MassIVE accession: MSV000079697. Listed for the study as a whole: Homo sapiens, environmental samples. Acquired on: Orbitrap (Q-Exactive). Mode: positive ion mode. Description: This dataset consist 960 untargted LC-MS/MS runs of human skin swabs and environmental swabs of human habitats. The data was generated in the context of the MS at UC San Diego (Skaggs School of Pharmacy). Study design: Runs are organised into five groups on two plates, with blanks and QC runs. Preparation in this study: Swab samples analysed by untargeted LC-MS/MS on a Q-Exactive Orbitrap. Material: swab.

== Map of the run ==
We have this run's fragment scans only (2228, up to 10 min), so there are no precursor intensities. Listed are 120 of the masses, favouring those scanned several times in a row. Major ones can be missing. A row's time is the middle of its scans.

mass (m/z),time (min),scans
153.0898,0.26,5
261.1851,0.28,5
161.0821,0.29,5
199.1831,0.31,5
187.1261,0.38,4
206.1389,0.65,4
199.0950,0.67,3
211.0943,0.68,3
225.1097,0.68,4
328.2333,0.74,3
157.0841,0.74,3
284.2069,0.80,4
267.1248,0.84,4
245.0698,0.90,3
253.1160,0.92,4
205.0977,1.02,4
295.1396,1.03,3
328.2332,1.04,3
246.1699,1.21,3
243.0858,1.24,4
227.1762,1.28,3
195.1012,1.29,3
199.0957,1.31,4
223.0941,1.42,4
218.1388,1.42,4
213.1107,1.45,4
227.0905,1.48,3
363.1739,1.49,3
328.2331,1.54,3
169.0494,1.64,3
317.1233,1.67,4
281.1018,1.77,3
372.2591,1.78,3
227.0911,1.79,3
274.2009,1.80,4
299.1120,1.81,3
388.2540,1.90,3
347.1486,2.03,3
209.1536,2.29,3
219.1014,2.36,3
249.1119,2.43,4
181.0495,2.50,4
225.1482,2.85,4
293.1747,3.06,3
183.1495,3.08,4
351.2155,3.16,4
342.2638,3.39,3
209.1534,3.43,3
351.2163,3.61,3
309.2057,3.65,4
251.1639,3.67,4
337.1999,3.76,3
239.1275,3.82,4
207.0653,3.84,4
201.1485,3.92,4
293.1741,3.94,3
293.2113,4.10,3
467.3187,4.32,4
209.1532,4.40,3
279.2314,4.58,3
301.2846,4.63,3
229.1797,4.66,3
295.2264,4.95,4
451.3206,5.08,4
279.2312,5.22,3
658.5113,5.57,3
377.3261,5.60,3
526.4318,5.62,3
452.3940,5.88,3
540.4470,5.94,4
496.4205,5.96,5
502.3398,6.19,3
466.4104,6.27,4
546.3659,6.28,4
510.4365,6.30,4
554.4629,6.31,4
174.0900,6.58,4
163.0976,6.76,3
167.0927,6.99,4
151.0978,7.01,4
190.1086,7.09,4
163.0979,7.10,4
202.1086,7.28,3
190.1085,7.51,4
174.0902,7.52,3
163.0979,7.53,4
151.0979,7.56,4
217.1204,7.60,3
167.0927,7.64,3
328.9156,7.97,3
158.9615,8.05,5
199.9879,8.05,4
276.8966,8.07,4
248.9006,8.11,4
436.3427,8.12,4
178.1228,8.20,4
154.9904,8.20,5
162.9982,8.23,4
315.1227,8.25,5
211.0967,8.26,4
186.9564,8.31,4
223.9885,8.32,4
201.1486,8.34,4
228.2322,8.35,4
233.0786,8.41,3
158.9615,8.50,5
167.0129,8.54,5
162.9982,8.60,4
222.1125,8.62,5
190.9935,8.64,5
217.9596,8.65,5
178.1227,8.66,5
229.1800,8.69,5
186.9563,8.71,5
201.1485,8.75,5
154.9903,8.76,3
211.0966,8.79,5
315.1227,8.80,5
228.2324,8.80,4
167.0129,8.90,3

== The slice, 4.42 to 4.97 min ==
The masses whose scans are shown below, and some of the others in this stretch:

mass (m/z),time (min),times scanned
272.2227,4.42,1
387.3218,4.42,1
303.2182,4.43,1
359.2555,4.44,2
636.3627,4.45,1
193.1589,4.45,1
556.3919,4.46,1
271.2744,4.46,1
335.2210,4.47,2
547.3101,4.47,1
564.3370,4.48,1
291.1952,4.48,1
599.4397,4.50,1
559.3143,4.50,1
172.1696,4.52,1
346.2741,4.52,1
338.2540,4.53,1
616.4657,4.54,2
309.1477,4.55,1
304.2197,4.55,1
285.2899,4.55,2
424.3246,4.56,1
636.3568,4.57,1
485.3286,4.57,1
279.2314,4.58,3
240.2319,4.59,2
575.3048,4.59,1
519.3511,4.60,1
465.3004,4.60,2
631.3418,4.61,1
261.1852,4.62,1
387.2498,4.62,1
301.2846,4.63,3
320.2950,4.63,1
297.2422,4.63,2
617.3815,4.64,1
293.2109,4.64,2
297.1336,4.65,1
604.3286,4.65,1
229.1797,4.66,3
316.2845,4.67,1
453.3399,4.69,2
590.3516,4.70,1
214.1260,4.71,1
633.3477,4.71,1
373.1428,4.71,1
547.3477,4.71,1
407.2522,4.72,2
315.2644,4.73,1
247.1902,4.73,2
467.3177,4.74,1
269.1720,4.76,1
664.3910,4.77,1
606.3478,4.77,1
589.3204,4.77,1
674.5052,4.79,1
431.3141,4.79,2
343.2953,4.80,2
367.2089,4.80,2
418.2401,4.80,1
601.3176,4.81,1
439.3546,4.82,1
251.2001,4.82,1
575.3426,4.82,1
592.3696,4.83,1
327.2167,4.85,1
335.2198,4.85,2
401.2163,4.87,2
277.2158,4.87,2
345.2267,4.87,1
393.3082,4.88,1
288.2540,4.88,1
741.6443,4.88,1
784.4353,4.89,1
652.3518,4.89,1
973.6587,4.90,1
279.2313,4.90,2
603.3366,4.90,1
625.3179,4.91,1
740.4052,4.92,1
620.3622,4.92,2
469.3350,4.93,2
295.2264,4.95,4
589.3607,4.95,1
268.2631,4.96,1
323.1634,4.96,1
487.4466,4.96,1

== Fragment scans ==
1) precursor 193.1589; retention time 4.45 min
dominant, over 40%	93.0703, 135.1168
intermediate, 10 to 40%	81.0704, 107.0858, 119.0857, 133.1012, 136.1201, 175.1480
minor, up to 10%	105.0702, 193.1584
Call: Ion C13H21O+, likely [M+H]+ of C13H20O; structure open.
Annotated peaks: 81.0704 C6H9+; 93.0703 C7H9+; 105.0702 C8H9+; 107.0858 C8H11+; 119.0857 C9H11+; 133.1012 C10H13+; 135.1168 C10H15+; 175.1480 C13H19+; 193.1584 C13H21O+ (precursor)
Structure candidates for C13H20O [M+H]+, most likely first: Ionone, CC(=O)C=CC1C(C)=CCCC1(C)C: 10%; 1-(3-methyl-6-prop-1-en-2-ylcyclohex-2-en-1-yl)propan-2-one, C=C(C)C1CCC(C)=CC1CC(C)=O: 5%; pseudoionone, CC(=O)C=CC=C(C)CCC=C(C)C: 4%; other: 81%

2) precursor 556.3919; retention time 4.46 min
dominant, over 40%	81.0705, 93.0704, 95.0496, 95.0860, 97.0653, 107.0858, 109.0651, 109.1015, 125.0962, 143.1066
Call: By mass alone: 125.0962 C8H13O+, 109.1015 C8H13+, 109.0651 C7H9O+, 107.0858 C8H11+, 97.0653 C6H9O+, 95.0860 C7H11+, 95.0496 C6H7O+, 93.0704 C7H9+, 81.0705 C6H9+. Tentative formulas, best first: C34H55NO3P+, score 0.10. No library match.

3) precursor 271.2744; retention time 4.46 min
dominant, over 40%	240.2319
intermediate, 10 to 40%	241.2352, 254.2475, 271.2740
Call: Tentatively N-[3-(methylamino)propyl]dodecanamide, CCCCCCCCCCCC(=O)NCCCNC or a related isomer (C16H34N2O, [M+H]+).
Annotated peaks: 240.2319 C15H30NO+; 254.2475 C16H32NO+; 271.2740 C16H35N2O+ (precursor)

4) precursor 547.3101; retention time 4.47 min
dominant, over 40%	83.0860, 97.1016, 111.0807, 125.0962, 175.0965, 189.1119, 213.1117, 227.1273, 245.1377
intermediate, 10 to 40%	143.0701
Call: Ion formula probably C27H47O11+.
Annotated peaks: 83.0860 C6H11+; 97.1016 C7H13+; 111.0807 C7H11O+; 125.0962 C8H13O+; 143.0701 C7H11O3+; 175.0965 C8H15O4+; 189.1119 C9H17O4+; 213.1117 C11H17O4+; 227.1273 C12H19O4+; 245.1377 C12H21O5+

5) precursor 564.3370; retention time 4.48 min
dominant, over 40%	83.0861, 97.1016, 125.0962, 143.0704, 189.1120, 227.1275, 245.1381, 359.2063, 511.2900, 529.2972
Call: Ion formula probably C27H50NO11+.
Annotated peaks: 83.0861 C6H11+; 97.1016 C7H13+; 125.0962 C8H13O+; 143.0704 C7H11O3+; 189.1120 C9H17O4+; 227.1275 C12H19O4+; 245.1381 C12H21O5+; 359.2063 C18H31O7+; 511.2900 C27H43O9+

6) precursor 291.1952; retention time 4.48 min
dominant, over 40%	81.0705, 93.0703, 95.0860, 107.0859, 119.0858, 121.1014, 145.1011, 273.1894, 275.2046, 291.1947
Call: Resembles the [M+H]+ spectrum of 8-[3-oxo-2-[(E)-pent-2-enyl]cyclopenten-1-yl]octanoic acid (CCC=CCC1=C(CCCCCCCC(=O)O)CCC1=O, m/z 293.2111); the precursor differs by -H2. So [M+H]+ of C18H26O3. The formula is firmer than the structure.
Annotated peaks: 81.0705 C6H9+; 93.0703 C7H9+; 95.0860 C7H11+; 107.0859 C8H11+; 119.0858 C9H11+; 121.1014 C9H13+; 145.1011 C11H13+; 291.1947 C18H27O3+ (precursor)

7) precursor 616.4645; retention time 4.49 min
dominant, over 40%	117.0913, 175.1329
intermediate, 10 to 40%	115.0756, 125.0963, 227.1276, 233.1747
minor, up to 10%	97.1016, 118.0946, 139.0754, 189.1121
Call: [M+NH4]+ of C30H62O11; best candidate, uncertain: PPG (10), CC(O)COC(C)COC(C)COC(C)COC(C)COC(C)COC(C)COC(C)COC(C)COC(C)CO.
Annotated peaks: 97.1016 C7H13+; 115.0756 C6H11O2+; 117.0913 C6H13O2+; 125.0963 C8H13O+; 139.0754 C8H11O2+; 175.1329 C9H19O3+; 189.1121 C9H17O4+; 227.1276 C12H19O4+; 233.1747 C12H25O4+
Structure candidates for C30H62O11 [M+NH4]+, most likely first: PPG (10), CC(O)COC(C)COC(C)COC(C)COC(C)COC(C)COC(C)COC(C)COC(C)COC(C)CO: 67%; CC(O)COC(C)COC(C)COC(C)COC(C)COCC(C)OCC(C)OCC(C)OCC(C)OCC(C)O: 7%; other: 26%

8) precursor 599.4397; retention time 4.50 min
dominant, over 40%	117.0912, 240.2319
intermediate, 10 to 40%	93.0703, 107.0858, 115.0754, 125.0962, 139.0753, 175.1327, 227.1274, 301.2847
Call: Appears at about the same time as scan 7, and the two masses fit one molecule, C30H62O11, as [M+NH4]+ there and [M+H]+ here. [M+H]+ of C30H62O11; probably PPG (10), CC(O)COC(C)COC(C)COC(C)COC(C)COC(C)COC(C)COC(C)COC(C)COC(C)CO or a near isomer. This scan alone may not settle the call.
Annotated peaks: 93.0703 C7H9+; 107.0858 C8H11+; 115.0754 C6H11O2+; 117.0912 C6H13O2+; 125.0962 C8H13O+; 139.0753 C8H11O2+; 175.1327 C9H19O3+; 227.1274 C12H19O4+
Structure candidates for C30H62O11 [M+H]+, most likely first: PPG (10), CC(O)COC(C)COC(C)COC(C)COC(C)COC(C)COC(C)COC(C)COC(C)COC(C)CO: 37%; CC(O)COC(C)COC(C)COC(C)COC(C)COCC(C)OCC(C)OCC(C)OCC(C)OCC(C)O: 6%; other: 57%

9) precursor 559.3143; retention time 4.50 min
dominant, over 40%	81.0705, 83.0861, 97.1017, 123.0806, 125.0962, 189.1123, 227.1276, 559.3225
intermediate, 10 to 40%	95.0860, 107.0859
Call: By mass alone: 125.0962 C8H13O+, 107.0859 C8H11+, 97.1017 C7H13+, 95.0860 C7H11+, 83.0861 C6H11+, 81.0705 C6H9+. Tentative formulas, best first: C27H48N2O8P+, score 0.09. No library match.

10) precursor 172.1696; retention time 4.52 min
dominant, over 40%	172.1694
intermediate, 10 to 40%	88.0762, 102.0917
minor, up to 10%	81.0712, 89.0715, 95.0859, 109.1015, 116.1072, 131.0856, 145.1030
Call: Ion C10H22NO+, likely [M+H]+ of C10H21NO; structure open. This scan alone may not settle the call.
Annotated peaks: 88.0762 C4H10NO+; 95.0859 C7H11+; 102.0917 C5H12NO+; 109.1015 C8H13+; 116.1072 C6H14NO+; 172.1694 C10H22NO+ (precursor)

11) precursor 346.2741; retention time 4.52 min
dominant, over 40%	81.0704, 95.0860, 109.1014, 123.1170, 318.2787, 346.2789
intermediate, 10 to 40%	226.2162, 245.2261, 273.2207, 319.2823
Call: Precursor loses CO to 318.2787. Tentative formulas, best first: C22H36NO2+, score 0.80. If right, neutral C22H35NO2, [M+H]+. If C22H36NO2+: assigned ions: 318.2787 C21H36NO+, 273.2207 C19H29O+, 245.2261 C18H29+, 226.2162 C14H28NO+, 123.1170 C9H15+, 109.1014 C8H13+, 95.0860 C7H11+, 81.0704 C6H9+. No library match.

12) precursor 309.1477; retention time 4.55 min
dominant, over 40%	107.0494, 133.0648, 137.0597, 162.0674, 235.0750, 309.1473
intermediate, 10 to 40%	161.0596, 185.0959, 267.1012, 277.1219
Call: Ion formula C20H21O3+; adduct and structure open.
Annotated peaks: 107.0494 C7H7O+; 133.0648 C9H9O+; 137.0597 C8H9O2+; 161.0596 C10H9O2+; 162.0674 C10H10O2+•; 185.0959 C13H13O+; 235.0750 C16H11O2+; 267.1012 C17H15O3+; 277.1219 C19H17O2+; 309.1473 C20H21O3+ (precursor)

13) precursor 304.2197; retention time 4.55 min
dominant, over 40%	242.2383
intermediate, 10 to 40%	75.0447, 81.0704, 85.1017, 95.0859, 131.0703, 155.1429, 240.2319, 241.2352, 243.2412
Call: By mass alone: 95.0859 C7H11+, 85.1017 C6H13+, 81.0704 C6H9+, 75.0447 C3H7O2+. Formula: undetermined. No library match.

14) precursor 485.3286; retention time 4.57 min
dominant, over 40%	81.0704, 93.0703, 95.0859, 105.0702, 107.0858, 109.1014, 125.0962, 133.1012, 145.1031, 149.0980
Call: Formula only (level 4): ion C30H45O5+; adduct uncertain.
Annotated peaks: 81.0704 C6H9+; 93.0703 C7H9+; 95.0859 C7H11+; 105.0702 C8H9+; 107.0858 C8H11+; 109.1014 C8H13+; 125.0962 C8H13O+; 133.1012 C10H13+

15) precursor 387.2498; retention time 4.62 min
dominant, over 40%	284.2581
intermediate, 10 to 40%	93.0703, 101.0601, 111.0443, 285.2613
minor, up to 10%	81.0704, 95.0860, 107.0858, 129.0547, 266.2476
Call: Tentative formulas, best first: C19H35N2O6+, score 0.77. If right, neutral C19H34N2O6, [M+H]+. If C19H35N2O6+: assigned product ions: 284.2581 C17H34NO2+, 266.2476 C17H32NO+, 129.0547 C6H9O3+, 111.0443 C6H7O2+, 107.0858 C8H11+, 101.0601 C5H9O2+, 95.0860 C7H11+, 93.0703 C7H9+, 81.0704 C6H9+. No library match.

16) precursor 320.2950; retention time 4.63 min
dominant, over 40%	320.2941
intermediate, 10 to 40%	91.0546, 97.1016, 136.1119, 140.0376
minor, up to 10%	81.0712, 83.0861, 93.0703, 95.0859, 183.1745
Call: Ion formula C21H38NO+; adduct and structure open.
Annotated peaks: 83.0861 C6H11+; 91.0546 C7H7+; 93.0703 C7H9+; 95.0859 C7H11+; 97.1016 C7H13+; 136.1119 C9H14N+; 183.1745 C12H23O+; 320.2941 C21H38NO+ (precursor)
Structure candidates for C21H38NO [M]+, most likely first: benzyl-(2-hydroxydodecyl)-dimethylazanium, CCCCCCCCCCC(O)C[N+](C)(C)Cc1ccccc1: 13%; CCCCCCCCCCCC(O)[N+](C)(C)Cc1ccccc1 (in silico): 3%; other: 84%

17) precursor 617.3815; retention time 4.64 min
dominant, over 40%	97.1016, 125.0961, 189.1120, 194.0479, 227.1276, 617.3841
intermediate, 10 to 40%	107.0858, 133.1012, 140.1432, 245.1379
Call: By mass alone: 140.1432 C9H18N+, 133.1012 C10H13+, 125.0961 C8H13O+, 107.0858 C8H11+, 97.1016 C7H13+. Formula: undetermined. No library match.

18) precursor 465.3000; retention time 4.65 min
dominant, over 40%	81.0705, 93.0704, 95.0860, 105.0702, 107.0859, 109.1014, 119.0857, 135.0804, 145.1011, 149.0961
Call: Ion formula probably C30H41O4+.
Annotated peaks: 81.0705 C6H9+; 93.0704 C7H9+; 95.0860 C7H11+; 105.0702 C8H9+; 107.0859 C8H11+; 109.1014 C8H13+; 119.0857 C9H11+; 145.1011 C11H13+; 149.0961 C10H13O+

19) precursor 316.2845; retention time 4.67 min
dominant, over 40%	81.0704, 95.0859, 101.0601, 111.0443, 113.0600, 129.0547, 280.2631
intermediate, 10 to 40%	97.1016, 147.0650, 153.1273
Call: Ion formula C18H38NO3+; adduct and structure open.
Annotated peaks: 81.0704 C6H9+; 95.0859 C7H11+; 97.1016 C7H13+; 101.0601 C5H9O2+; 111.0443 C6H7O2+; 113.0600 C6H9O2+; 129.0547 C6H9O3+; 153.1273 C10H17O+; 280.2631 C18H34NO+

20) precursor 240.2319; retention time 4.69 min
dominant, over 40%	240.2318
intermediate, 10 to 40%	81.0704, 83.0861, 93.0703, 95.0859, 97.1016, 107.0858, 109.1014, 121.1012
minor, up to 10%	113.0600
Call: Ion formula C15H30NO+; adduct and structure open.
Annotated peaks: 81.0704 C6H9+; 83.0861 C6H11+; 93.0703 C7H9+; 95.0859 C7H11+; 97.1016 C7H13+; 107.0858 C8H11+; 109.1014 C8H13+; 121.1012 C9H13+; 240.2318 C15H30NO+ (precursor)

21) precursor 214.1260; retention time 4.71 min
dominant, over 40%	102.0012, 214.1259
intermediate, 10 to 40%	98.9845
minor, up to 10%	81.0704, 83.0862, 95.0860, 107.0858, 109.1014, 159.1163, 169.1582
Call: [M+H]+ of C11H19NOS, probably Octhilinone, CCCCCCCCn1sccc1=O.
Annotated peaks: 81.0704 C6H9+; 95.0860 C7H11+; 102.0012 C3H4NOS+; 107.0858 C8H11+; 214.1259 C11H20NOS+ (precursor)
Structure candidates for C11H19NOS [M+H]+, most likely first: Octhilinone, CCCCCCCCn1sccc1=O: 88%; other: 12%

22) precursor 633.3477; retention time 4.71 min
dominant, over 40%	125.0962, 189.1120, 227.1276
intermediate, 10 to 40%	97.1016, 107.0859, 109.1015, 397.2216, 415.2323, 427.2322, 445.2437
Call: Ion formula probably C31H53O13+. Another ion of the same compound would help confirm this.
Annotated peaks: 97.1016 C7H13+; 107.0859 C8H11+; 109.1015 C8H13+; 125.0962 C8H13O+; 189.1120 C9H17O4+; 227.1276 C12H19O4+; 397.2216 C21H33O7+; 415.2323 C21H35O8+; 427.2322 C22H35O8+; 445.2437 C22H37O9+

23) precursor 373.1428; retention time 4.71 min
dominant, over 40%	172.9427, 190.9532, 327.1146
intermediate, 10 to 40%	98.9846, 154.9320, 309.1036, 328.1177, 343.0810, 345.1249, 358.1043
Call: Formula: undetermined. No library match.

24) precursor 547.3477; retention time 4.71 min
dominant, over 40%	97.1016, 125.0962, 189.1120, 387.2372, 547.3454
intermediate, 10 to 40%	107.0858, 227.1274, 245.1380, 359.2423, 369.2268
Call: Ion C28H51O10+, likely [M+H]+ of C28H50O10; structure open.
Annotated peaks: 97.1016 C7H13+; 107.0858 C8H11+; 125.0962 C8H13O+; 189.1120 C9H17O4+; 227.1274 C12H19O4+; 245.1380 C12H21O5+; 359.2423 C19H35O6+; 369.2268 C20H33O6+; 387.2372 C20H35O7+; 547.3454 C28H51O10+ (precursor)

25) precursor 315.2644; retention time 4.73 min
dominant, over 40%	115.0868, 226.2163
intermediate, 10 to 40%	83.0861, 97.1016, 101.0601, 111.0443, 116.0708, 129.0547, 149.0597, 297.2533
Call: Ion C17H35N2O3+, likely [M+H]+ of C17H34N2O3; structure open.
Annotated peaks: 83.0861 C6H11+; 97.1016 C7H13+; 101.0601 C5H9O2+; 111.0443 C6H7O2+; 115.0868 C5H11N2O+; 116.0708 C5H10NO2+; 129.0547 C6H9O3+; 149.0597 C9H9O2+; 226.2163 C14H28NO+; 297.2533 C17H33N2O2+

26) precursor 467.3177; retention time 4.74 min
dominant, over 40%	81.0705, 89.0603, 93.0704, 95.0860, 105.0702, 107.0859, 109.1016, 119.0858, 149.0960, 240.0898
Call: Ion formula C30H43O4+; adduct and structure open.
Annotated peaks: 81.0705 C6H9+; 93.0704 C7H9+; 95.0860 C7H11+; 105.0702 C8H9+; 107.0859 C8H11+; 109.1016 C8H13+; 119.0858 C9H11+; 149.0960 C10H13O+

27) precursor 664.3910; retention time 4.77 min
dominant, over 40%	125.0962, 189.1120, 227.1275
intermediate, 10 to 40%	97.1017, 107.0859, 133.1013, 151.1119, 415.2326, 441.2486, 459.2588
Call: Ion C32H58NO13+, likely [M+NH4]+ of C32H54O13; structure open.
Annotated peaks: 97.1017 C7H13+; 107.0859 C8H11+; 125.0962 C8H13O+; 133.1013 C10H13+; 151.1119 C10H15O+; 189.1120 C9H17O4+; 227.1275 C12H19O4+; 415.2326 C21H35O8+; 441.2486 C23H37O8+; 459.2588 C23H39O9+

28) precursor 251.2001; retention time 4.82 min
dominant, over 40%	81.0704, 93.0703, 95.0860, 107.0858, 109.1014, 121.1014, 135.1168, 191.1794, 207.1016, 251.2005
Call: Ion formula C16H27O2+; adduct and structure open.
Annotated peaks: 81.0704 C6H9+; 93.0703 C7H9+; 95.0860 C7H11+; 107.0858 C8H11+; 109.1014 C8H13+; 121.1014 C9H13+; 135.1168 C10H15+; 191.1794 C14H23+; 251.2005 C16H27O2+ (precursor)

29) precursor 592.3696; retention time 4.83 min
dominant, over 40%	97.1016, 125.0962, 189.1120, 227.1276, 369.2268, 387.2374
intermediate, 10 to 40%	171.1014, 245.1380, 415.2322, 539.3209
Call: Ion C29H54NO11+, likely [M+NH4]+ of C29H50O11; structure open.
Annotated peaks: 97.1016 C7H13+; 125.0962 C8H13O+; 171.1014 C9H15O3+; 189.1120 C9H17O4+; 227.1276 C12H19O4+; 245.1380 C12H21O5+; 369.2268 C20H33O6+; 387.2374 C20H35O7+; 415.2322 C21H35O8+; 539.3209 C29H47O9+

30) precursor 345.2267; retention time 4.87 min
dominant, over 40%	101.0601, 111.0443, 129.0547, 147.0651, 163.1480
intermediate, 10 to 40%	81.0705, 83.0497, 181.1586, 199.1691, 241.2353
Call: Ion C18H33O6+, likely [M+H]+ of C18H32O6; structure open.
Annotated peaks: 81.0705 C6H9+; 83.0497 C5H7O+; 101.0601 C5H9O2+; 111.0443 C6H7O2+; 129.0547 C6H9O3+; 147.0651 C6H11O4+; 163.1480 C12H19+; 181.1586 C12H21O+; 199.1691 C12H23O2+
Structure candidates for C18H32O6 [M+H]+, most likely first: O=C(O)CCCCCCCCCCCOC(=O)CCCCC(=O)O (in silico): 12%; other: 88%

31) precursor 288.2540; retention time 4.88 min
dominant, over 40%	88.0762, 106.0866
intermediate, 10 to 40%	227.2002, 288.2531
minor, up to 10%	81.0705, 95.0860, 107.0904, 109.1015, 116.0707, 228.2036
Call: [M+H]+, C16H33NO3, CCCCCCCCCCCC(=O)N(CCO)CCO, Lauryl diethanolamide [level 2] Chain isomers are possible.
Annotated peaks: 81.0705 C6H9+; 88.0762 C4H10NO+; 95.0860 C7H11+; 106.0866 C4H12NO2+; 109.1015 C8H13+; 227.2002 C14H27O2+; 288.2531 C16H34NO3+ (precursor)

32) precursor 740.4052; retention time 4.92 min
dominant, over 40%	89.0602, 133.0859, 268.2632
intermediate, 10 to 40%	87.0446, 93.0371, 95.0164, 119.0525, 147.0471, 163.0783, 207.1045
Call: By mass alone: 133.0859 C6H13O3+, 89.0602 C4H9O2+, 87.0446 C4H7O2+. Possible markers: 133.0859 (polyethylene glycol unit), 89.0602 (polyethylene glycol unit). Formula: undetermined. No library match.

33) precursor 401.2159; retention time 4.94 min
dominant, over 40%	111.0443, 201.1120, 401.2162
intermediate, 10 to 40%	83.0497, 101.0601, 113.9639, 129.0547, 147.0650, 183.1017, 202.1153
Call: Ion formula C20H33O8+; adduct and structure open.
Annotated peaks: 83.0497 C5H7O+; 101.0601 C5H9O2+; 111.0443 C6H7O2+; 129.0547 C6H9O3+; 147.0650 C6H11O4+; 183.1017 C10H15O3+; 201.1120 C10H17O4+; 401.2162 C20H33O8+ (precursor)

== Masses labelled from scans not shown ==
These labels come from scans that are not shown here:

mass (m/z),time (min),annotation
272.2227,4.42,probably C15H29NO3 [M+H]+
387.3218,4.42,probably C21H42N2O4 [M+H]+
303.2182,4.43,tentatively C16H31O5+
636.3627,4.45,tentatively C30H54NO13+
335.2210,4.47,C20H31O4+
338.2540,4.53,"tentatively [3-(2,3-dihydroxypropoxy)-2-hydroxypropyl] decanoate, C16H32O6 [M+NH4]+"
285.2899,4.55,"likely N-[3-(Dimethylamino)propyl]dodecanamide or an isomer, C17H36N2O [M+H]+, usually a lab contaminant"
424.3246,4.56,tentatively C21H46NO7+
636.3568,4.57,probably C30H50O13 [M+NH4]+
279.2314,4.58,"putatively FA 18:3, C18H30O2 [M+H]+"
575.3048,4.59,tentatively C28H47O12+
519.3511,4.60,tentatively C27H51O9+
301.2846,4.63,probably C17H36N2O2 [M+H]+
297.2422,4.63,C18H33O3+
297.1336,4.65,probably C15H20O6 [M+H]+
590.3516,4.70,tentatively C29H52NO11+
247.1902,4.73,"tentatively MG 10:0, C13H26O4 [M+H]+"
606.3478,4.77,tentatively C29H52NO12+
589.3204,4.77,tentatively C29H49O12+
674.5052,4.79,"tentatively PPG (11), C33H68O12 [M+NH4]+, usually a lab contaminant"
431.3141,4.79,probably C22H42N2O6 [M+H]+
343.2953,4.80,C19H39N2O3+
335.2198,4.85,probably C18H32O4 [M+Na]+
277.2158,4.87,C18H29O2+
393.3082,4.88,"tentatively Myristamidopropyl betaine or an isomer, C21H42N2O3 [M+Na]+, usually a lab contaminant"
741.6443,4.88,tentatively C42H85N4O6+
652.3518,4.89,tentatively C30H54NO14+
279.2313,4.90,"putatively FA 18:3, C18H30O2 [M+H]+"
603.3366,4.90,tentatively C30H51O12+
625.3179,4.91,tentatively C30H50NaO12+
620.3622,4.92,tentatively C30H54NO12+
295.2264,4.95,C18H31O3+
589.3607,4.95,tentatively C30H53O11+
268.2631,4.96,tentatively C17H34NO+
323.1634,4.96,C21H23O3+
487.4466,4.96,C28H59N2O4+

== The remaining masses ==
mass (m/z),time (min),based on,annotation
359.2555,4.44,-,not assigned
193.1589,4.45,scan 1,probably C13H20O [M+H]+
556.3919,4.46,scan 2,not assigned
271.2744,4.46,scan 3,"tentatively N-[3-(methylamino)propyl]dodecanamide or an isomer, C16H34N2O [M+H]+, usually a lab contaminant"
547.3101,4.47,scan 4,tentatively C27H47O11+
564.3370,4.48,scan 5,tentatively C27H50NO11+
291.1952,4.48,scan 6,probably C18H26O3 [M+H]+
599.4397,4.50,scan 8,"likely PPG (10) or an isomer, C30H62O11 [M+H]+, usually a lab contaminant"
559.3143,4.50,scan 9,not assigned
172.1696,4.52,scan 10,probably C10H21NO [M+H]+
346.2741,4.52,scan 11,not assigned
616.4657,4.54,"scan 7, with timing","probably [M+NH4]+ of the molecule that gives 599.4397 (likely PPG (10) or an isomer), usually a lab contaminant"
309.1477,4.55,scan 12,C20H21O3+
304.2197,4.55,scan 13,not assigned
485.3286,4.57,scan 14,C30H45O5+
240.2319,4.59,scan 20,C15H30NO+
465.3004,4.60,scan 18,tentatively C30H41O4+
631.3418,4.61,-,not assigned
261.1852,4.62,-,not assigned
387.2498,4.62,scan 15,not assigned
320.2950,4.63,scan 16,C21H38NO+
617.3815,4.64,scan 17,not assigned
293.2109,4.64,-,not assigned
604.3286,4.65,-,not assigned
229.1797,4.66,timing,probably [M+H-H2O]+ of the molecule that gives 247.1902 (tentatively MG 10:0)
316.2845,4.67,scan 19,C18H38NO3+
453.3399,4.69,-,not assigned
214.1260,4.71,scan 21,"likely Octhilinone, C11H19NOS [M+H]+, usually a lab contaminant"
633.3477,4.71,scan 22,tentatively C31H53O13+
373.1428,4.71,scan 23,not assigned
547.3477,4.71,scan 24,probably C28H50O10 [M+H]+
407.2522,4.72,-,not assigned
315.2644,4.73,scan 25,probably C17H34N2O3 [M+H]+
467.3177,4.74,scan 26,C30H43O4+
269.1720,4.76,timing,probably [M+Na]+ of the molecule that gives 247.1902 (tentatively MG 10:0)
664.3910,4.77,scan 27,probably C32H54O13 [M+NH4]+
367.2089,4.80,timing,probably [M+Na]+ of the molecule that gives 345.2267 (C18H32O6)
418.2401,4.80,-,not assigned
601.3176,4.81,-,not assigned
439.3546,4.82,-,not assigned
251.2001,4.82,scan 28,C16H27O2+
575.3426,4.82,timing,probably [M+H]+ of the molecule that gives 592.3696 (C29H50O11)
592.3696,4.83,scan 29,probably C29H50O11 [M+NH4]+
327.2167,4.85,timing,probably [M+H-H2O]+ of the molecule that gives 345.2267 (C18H32O6)
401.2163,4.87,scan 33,C20H33O8+
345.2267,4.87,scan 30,probably C18H32O6 [M+H]+
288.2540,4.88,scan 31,"putatively Lauryl diethanolamide or an isomer, C16H33NO3 [M+H]+, usually a lab contaminant"
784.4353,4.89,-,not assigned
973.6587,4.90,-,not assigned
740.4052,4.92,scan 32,not assigned
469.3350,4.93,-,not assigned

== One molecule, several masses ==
- At 4.50 min, 2 masses probably come from one molecule, likely PPG (10) or an isomer (C30H62O11), usually a lab contaminant: 599.4397 [M+H]+ and 616.4657 [M+NH4]+.
- At 4.73 min, 3 masses probably come from one molecule, tentatively MG 10:0 (C13H26O4): 247.1902 [M+H]+, 269.1720 [M+Na]+ and 229.1797 [M+H-H2O]+.
- At 4.83 min, 2 masses probably come from one molecule, C29H50O11: 592.3696 [M+NH4]+ and 575.3426 [M+H]+.
- At 4.87 min, 3 masses probably come from one molecule, C18H32O6: 345.2267 [M+H]+, 367.2089 [M+Na]+ and 327.2167 [M+H-H2O]+.